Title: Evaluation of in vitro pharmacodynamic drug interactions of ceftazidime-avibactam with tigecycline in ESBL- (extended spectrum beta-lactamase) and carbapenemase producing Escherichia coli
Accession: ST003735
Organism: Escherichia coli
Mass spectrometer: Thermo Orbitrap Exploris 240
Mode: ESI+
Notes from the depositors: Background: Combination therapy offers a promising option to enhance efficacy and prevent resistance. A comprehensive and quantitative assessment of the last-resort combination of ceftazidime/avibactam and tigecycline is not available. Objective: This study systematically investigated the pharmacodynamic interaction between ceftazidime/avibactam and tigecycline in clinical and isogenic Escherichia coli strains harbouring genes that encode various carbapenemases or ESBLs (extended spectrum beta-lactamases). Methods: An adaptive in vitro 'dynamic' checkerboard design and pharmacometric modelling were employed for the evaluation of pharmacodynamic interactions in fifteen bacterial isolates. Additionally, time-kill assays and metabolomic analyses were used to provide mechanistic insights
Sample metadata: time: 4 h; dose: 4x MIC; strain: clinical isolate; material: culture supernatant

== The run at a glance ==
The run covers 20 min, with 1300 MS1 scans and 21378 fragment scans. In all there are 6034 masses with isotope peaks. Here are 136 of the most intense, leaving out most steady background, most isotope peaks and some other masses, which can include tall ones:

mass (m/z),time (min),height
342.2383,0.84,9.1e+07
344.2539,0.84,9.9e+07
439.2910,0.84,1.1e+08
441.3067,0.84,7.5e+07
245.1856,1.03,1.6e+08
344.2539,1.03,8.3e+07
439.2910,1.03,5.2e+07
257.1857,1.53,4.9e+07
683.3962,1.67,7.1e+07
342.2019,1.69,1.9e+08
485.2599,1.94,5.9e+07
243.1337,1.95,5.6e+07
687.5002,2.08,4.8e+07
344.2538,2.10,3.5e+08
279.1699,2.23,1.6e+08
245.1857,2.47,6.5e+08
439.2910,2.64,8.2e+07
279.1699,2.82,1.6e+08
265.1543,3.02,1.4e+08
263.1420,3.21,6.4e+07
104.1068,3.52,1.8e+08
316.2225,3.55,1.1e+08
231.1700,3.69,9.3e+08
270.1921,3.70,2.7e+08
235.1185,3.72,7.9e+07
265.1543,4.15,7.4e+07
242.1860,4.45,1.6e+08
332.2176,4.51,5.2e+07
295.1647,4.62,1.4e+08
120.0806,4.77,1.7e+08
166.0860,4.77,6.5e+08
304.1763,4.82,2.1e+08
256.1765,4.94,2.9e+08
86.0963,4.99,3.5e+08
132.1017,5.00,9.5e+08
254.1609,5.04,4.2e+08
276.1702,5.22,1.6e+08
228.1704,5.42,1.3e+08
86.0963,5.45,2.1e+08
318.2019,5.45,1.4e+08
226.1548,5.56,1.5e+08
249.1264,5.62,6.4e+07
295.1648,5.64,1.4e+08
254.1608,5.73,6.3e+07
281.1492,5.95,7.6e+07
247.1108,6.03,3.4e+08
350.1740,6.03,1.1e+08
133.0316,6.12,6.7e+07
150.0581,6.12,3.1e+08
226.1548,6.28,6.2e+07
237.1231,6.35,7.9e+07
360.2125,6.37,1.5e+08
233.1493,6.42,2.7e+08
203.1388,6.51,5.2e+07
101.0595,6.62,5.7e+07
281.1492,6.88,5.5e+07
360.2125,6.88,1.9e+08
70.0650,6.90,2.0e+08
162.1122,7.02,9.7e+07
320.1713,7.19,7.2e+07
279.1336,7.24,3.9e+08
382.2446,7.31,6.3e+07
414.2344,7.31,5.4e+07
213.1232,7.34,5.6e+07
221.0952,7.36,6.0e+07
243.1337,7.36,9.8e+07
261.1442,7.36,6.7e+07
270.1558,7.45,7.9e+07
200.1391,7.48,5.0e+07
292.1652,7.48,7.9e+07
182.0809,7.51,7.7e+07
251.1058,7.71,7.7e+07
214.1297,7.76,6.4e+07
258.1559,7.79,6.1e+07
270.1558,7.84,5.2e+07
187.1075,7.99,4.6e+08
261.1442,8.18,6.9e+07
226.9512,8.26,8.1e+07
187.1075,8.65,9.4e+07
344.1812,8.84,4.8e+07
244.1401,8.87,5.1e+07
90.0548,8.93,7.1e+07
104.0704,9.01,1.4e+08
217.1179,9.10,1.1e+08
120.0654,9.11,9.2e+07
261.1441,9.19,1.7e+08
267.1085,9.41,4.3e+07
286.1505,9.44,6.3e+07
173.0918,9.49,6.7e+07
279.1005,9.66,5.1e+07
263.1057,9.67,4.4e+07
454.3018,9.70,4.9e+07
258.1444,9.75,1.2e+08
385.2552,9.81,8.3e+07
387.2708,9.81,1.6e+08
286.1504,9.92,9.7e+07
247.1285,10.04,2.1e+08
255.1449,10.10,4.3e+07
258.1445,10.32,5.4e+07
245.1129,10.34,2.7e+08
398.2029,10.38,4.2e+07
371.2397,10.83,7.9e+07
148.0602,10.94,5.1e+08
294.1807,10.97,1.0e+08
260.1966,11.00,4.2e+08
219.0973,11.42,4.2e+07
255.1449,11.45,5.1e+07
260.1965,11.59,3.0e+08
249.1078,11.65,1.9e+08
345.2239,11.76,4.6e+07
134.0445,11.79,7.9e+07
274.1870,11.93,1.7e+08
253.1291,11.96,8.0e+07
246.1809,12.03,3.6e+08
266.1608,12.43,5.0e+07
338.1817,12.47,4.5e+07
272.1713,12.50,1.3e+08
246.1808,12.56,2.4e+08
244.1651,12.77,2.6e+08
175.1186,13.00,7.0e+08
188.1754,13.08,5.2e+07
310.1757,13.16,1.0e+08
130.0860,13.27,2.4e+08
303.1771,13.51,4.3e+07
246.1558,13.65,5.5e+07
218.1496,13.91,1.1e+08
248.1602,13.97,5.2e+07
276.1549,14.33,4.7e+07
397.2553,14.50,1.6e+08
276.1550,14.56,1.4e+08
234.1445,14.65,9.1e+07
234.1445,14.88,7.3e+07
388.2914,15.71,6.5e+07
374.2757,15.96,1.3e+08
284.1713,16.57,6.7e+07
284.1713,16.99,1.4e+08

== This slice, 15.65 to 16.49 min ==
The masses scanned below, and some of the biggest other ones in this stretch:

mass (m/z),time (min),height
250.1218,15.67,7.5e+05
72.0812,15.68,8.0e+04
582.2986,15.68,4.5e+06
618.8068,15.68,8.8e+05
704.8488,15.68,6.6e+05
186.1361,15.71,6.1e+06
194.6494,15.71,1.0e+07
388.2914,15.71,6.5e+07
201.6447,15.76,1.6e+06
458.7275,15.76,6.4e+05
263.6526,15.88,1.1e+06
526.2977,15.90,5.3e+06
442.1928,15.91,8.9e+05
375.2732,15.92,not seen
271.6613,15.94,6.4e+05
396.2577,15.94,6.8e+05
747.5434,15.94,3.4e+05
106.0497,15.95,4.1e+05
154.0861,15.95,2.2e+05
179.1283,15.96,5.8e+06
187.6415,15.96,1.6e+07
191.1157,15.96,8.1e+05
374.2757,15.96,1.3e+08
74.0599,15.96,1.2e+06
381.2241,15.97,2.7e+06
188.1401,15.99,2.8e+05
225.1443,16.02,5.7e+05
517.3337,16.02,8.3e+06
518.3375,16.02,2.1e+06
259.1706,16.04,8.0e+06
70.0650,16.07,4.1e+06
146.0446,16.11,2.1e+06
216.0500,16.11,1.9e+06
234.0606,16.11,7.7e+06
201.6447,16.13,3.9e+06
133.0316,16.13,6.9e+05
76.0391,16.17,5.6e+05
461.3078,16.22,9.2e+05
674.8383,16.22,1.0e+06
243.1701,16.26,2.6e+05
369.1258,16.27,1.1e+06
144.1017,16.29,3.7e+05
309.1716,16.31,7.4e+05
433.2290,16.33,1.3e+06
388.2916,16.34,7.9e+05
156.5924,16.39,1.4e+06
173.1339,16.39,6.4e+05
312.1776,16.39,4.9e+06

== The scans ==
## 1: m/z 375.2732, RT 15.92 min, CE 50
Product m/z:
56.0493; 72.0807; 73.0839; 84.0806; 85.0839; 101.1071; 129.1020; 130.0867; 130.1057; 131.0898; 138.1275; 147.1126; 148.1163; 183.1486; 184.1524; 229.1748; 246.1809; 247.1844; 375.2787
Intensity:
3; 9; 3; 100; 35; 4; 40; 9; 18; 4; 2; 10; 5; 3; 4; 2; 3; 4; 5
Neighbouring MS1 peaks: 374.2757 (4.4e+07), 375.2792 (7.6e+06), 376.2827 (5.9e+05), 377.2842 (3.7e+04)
Small ions: 147.1126 C6H15N2O2+, 129.1020 C6H13N2O+, 84.0806 C5H10N+, 72.0807 C4H10N+. Possible markers: 84.0806 (lysine or pipecolate immonium).

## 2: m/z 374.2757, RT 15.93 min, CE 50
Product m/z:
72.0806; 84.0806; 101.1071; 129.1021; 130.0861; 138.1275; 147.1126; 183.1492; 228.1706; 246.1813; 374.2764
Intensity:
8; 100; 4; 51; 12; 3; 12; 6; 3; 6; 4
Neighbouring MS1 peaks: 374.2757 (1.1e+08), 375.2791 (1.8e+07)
Tentatively lysylvalyllysine, CC(C)C(NC(=O)C(N)CCCCN)C(=O)NC(CCCCN)C(=O)O or a related isomer (C17H35N5O4, [M+H]+). Estimated probability 0.52.
Fragment ions: 72.0806 = C4H10N+; 84.0806 = C5H10N+; 101.1071 = C5H13N2+; 129.1021 = C6H13N2O+; 130.0861 = C6H12NO2+; 147.1126 = C6H15N2O2+; 183.1492 = C10H19N2O+; 246.1813 = C11H24N3O3+; 374.2764 = precursor

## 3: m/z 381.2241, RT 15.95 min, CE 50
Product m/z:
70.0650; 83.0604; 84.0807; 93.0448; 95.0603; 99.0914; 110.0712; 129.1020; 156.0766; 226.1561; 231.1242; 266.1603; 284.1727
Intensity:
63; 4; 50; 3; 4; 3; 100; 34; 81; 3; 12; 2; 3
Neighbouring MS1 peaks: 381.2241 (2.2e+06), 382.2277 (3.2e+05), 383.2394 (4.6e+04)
Tentatively NCCCCC(NC(=O)C1CCCN1)C(=O)NC(Cc1cnc[nH]1)C(=O)O or a related isomer (C17H28N6O4, [M+H]+). Estimated probability 0.67. Class: Polypeptides.
Fragment ions: 70.0650 = C4H8N+; 83.0604 = C4H7N2+; 84.0807 = C5H10N+; 110.0712 = C5H8N3+; 129.1020 = C6H13N2O+; 156.0766 = C6H10N3O2+; 231.1242 = C12H15N4O+

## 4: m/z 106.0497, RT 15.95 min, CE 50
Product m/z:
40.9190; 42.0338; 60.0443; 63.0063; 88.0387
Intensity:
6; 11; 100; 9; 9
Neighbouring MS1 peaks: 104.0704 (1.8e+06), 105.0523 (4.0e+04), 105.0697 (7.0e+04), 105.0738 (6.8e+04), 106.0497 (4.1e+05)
[M+H]+ of C3H7NO3, probably SERINE, NC(CO)C(=O)O. Estimated probability 0.72.
Candidates for C3H7NO3 [M+H]+, with the chance of each: SERINE, NC(CO)C(=O)O: 0.72; none of these: 0.28
Fragment ions: 42.0338 = C2H4N+ (loss of CH2O2 + H2O); 60.0443 = C2H6NO+ (loss of CH2O2); 88.0387 = C3H6NO2+ (loss of H2O)

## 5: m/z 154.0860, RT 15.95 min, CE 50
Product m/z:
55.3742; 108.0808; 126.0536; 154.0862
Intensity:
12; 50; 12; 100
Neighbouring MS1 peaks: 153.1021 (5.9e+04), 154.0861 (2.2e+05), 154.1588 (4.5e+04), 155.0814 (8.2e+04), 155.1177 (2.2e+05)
Likely formula C8H11NO2 ([M+H]+, ion C8H12NO2+). This scan alone may not settle the call. Estimated probability 0.73.
Fragment ions: 108.0808 = C7H10N+ (loss of CH2O2); 154.0862 = precursor

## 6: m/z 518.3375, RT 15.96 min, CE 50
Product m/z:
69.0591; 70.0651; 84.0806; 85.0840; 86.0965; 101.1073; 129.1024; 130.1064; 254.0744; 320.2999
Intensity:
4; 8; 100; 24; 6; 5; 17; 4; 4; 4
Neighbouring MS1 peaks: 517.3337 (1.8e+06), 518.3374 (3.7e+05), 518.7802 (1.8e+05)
Likely formula C23H44N6O7 ([M+H]+, ion C23H45N6O7+). Estimated probability 0.91. Class: Polypeptides. What was isolated is the M+1 isotope of that ion.

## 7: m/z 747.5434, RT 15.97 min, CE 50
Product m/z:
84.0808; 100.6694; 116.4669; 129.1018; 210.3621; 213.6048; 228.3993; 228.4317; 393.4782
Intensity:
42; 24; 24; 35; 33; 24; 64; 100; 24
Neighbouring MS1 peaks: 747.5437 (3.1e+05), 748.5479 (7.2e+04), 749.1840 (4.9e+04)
Elutes with scan 2, and the two masses fit one molecule, C17H35N5O4, as [M+H]+ there and [2M+H]+ here. So this ion is probably C34H71N10O8+.

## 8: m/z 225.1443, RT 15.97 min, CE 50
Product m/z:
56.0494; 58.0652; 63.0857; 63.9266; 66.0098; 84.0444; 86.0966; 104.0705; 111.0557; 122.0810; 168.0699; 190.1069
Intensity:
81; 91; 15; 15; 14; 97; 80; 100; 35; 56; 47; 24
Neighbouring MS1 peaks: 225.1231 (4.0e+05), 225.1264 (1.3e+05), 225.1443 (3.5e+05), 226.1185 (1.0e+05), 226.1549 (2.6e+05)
Candidate ion formulas, none certain: C8H21N2O5+ 0.79. Assuming C8H21N2O5+: assigned ions: 190.1069 C8H16NO4+, 122.0810 C4H12NO3+, 111.0557 C5H7N2O+, 104.0705 C4H10NO2+, 86.0966 C5H12N+, 84.0444 C4H6NO+, 58.0652 C3H8N+, 56.0494 C3H6N+. The spectrum may be mixed.

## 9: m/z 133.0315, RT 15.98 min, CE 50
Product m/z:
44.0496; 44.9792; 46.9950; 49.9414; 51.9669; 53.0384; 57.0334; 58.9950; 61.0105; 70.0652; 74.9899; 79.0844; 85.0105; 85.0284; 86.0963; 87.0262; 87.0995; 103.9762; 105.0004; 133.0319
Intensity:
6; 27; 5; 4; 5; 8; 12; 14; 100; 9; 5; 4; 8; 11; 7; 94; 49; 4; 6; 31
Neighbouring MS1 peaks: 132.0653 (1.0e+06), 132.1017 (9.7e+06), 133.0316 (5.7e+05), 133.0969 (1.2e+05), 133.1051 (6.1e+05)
Likely formula C5H8O2S ([M+H]+, ion C5H9O2S+). Estimated probability 0.72. The spectrum may be mixed.
Candidates for C5H8O2S [M+H]+, with the chance of each: 3-methylsulfanyloxolan-2-one, CSC1CCOC1=O: 0.19; none of these: 0.81
Fragment ions: 44.9792 = CHS+ (loss of C4H8O2); 46.9950 = CH3S+ (loss of C4H6O2); 53.0384 = C4H5+ (loss of CH4O2S); 57.0334 = C3H5O+ (loss of C2H4OS); 58.9950 = C2H3S+ (loss of C3H6O2); 61.0105 = C2H5S+ (loss of C3H4O2); 74.9899 = C2H3OS+ (loss of C3H6O); 85.0105 = C4H5S+ (loss of CH4O2); 85.0284 = C4H5O2+ (loss of CH4S); 87.0262 = C4H7S+ (loss of CH2O2); 105.0004 = C3H5O2S+ (loss of C2H4); 133.0319 = precursor

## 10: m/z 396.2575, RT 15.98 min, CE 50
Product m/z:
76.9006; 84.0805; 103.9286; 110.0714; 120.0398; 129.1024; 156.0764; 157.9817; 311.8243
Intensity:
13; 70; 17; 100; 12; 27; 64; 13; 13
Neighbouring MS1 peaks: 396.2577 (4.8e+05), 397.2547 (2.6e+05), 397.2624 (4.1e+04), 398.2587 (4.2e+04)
Likely formula C17H35N5O4 ([M+Na]+, ion C17H35N5NaO4+). This scan alone may not settle the call. Estimated probability 0.92.
Candidates for C17H35N5O4 [M+Na]+, with the chance of each: lysylvalyllysine, CC(C)C(NC(=O)C(N)CCCCN)C(=O)NC(CCCCN)C(=O)O: 0.22; none of these: 0.78
Fragment ions: 84.0805 = C5H10N+; 110.0714 = C5H8N3+; 129.1024 = C6H13N2O+; 156.0764 = C6H10N3O2+

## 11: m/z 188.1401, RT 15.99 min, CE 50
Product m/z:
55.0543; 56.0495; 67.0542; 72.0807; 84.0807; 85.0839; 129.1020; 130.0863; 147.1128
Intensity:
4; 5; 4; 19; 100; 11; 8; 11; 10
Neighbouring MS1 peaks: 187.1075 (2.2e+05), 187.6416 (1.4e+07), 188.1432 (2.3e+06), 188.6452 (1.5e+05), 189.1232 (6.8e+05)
Small ions: 147.1128 C6H15N2O2+, 130.0863 C6H12NO2+, 129.1020 C6H13N2O+, 84.0807 C5H10N+, 72.0807 C4H10N+, 56.0495 C3H6N+. Possible markers: 84.0807 (lysine or pipecolate immonium). The spectrum may be mixed.

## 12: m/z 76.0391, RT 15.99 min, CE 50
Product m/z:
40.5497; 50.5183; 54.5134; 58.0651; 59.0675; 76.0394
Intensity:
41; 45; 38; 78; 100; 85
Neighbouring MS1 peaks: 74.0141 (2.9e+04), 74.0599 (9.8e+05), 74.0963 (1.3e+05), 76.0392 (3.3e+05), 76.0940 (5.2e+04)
Tentative composition C2H6NO2+. Some main peaks are unassigned, so the spectrum may be mixed.

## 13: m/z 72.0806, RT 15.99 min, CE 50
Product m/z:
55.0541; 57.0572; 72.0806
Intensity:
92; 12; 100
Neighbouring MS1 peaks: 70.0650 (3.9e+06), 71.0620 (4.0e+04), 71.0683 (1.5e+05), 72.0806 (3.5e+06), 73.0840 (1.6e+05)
Composition C4H10N+; not identified further. Possibly formed in the source. Estimated probability 1.00.
Fragment ions: 55.0541 = C4H7+ (loss of NH3); 72.0806 = precursor

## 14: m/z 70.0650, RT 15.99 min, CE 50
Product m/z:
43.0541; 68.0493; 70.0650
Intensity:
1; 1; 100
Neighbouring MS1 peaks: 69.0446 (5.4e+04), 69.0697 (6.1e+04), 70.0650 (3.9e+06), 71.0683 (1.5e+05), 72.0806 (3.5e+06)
Composition C4H8N+; not identified further. Estimated probability 0.99.
Fragment ions: 43.0541 = C3H7+ (loss of HCN); 70.0650 = precursor

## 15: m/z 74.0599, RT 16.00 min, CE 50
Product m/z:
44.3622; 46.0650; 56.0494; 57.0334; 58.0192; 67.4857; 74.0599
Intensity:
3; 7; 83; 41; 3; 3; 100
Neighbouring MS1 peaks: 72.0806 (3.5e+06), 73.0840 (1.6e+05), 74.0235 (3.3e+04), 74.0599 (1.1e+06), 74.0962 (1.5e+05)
Likely formula C3H7NO ([M+H]+, ion C3H8NO+). Estimated probability 0.89.
Candidates for C3H7NO [M+H]+, with the chance of each: Aminoacetone, CC(=O)CN: 0.39; Propanamide, CCC(N)=O: 0.09; 2-aminoprop-2-en-1-ol, C=C(N)CO: 0.03; none of these: 0.49
Fragment ions: 46.0650 = C2H8N+ (loss of CO); 56.0494 = C3H6N+ (loss of H2O); 57.0334 = C3H5O+ (loss of NH3); 74.0599 = precursor

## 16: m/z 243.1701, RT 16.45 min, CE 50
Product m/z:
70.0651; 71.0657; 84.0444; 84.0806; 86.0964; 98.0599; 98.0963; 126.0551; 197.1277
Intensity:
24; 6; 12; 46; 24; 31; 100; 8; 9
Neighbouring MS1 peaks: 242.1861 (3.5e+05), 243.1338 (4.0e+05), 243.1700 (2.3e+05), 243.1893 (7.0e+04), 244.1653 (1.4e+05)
Composition C12H23N2O3+; not identified further. Estimated probability 0.96.
Fragment ions: 70.0651 = C4H8N+; 84.0444 = C4H6NO+; 84.0806 = C5H10N+; 86.0964 = C5H12N+; 98.0599 = C5H8NO+; 98.0963 = C6H12N+; 126.0551 = C6H8NO2+; 197.1277 = C10H17N2O2+ (loss of C2H6O)

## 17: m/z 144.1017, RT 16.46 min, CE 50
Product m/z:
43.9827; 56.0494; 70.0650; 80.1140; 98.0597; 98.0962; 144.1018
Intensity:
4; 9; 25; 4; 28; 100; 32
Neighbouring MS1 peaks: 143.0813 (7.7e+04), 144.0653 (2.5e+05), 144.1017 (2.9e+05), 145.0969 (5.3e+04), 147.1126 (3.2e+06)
Composition C7H14NO2+; not identified further. Estimated probability 1.00.
Fragment ions: 56.0494 = C3H6N+ (loss of C4H8O2); 70.0650 = C4H8N+ (loss of C3H6O2); 98.0597 = C5H8NO+ (loss of C2H6O); 98.0962 = C6H12N+ (loss of CH2O2); 144.1018 = precursor

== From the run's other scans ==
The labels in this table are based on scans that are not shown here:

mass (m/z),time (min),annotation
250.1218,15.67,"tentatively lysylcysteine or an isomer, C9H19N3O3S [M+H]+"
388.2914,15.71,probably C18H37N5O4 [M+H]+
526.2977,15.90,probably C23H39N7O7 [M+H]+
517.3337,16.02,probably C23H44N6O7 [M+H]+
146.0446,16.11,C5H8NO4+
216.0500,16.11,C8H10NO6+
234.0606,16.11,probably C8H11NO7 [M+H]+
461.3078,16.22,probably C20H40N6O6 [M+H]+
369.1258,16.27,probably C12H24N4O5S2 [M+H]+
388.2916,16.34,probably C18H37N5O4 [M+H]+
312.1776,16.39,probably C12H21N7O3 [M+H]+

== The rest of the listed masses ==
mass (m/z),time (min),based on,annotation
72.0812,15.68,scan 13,C4H10N+
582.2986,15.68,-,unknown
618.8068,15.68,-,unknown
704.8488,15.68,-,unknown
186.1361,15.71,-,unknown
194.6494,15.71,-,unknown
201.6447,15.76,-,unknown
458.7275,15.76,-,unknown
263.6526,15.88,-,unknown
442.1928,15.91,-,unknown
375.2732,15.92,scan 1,unknown
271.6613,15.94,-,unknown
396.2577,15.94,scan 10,probably C17H35N5O4 [M+Na]+
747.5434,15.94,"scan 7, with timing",probably [2M+H]+ of the molecule that gives 374.2757 (tentatively lysylvalyllysine or an isomer)
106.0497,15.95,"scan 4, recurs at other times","likely SERINE, C3H7NO3 [M+H]+ (perhaps background, or a peak's tail)"
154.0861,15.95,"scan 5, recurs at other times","probably C8H11NO2 [M+H]+ (perhaps background, or a peak's tail)"
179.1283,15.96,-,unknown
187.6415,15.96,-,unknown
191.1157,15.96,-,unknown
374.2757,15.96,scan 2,"tentatively lysylvalyllysine or an isomer, C17H35N5O4 [M+H]+"
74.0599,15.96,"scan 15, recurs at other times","probably C3H7NO [M+H]+ (perhaps background, or a peak's tail)"
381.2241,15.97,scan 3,"tentatively NCCCCC(NC(=O)C1CCCN1)C(=O)NC(Cc1cnc[nH]1)C(=O)O or an isomer, C17H28N6O4 [M+H]+"
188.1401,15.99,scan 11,unknown
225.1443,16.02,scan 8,unknown
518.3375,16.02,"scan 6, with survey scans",probably an isotope peak of 517.3337
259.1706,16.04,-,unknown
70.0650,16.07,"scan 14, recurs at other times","C4H8N+ (perhaps background, or a peak's tail)"
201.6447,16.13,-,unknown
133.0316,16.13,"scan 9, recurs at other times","probably C5H8O2S [M+H]+ (the spectrum may be mixed) (perhaps background, or a peak's tail)"
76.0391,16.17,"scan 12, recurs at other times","tentatively C2H6NO2+ (the spectrum may be mixed) (perhaps background, or a peak's tail)"
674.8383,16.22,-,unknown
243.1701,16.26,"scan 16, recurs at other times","C12H23N2O3+ (perhaps background, or a peak's tail)"
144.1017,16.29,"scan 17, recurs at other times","C7H14NO2+ (perhaps background, or a peak's tail)"
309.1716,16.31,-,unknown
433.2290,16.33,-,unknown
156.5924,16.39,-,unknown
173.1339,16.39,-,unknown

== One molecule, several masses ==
- At 15.96 min, 2 masses probably come from one molecule, tentatively lysylvalyllysine or an isomer (C17H35N5O4): 374.2757 [M+H]+ and 747.5434 [2M+H]+.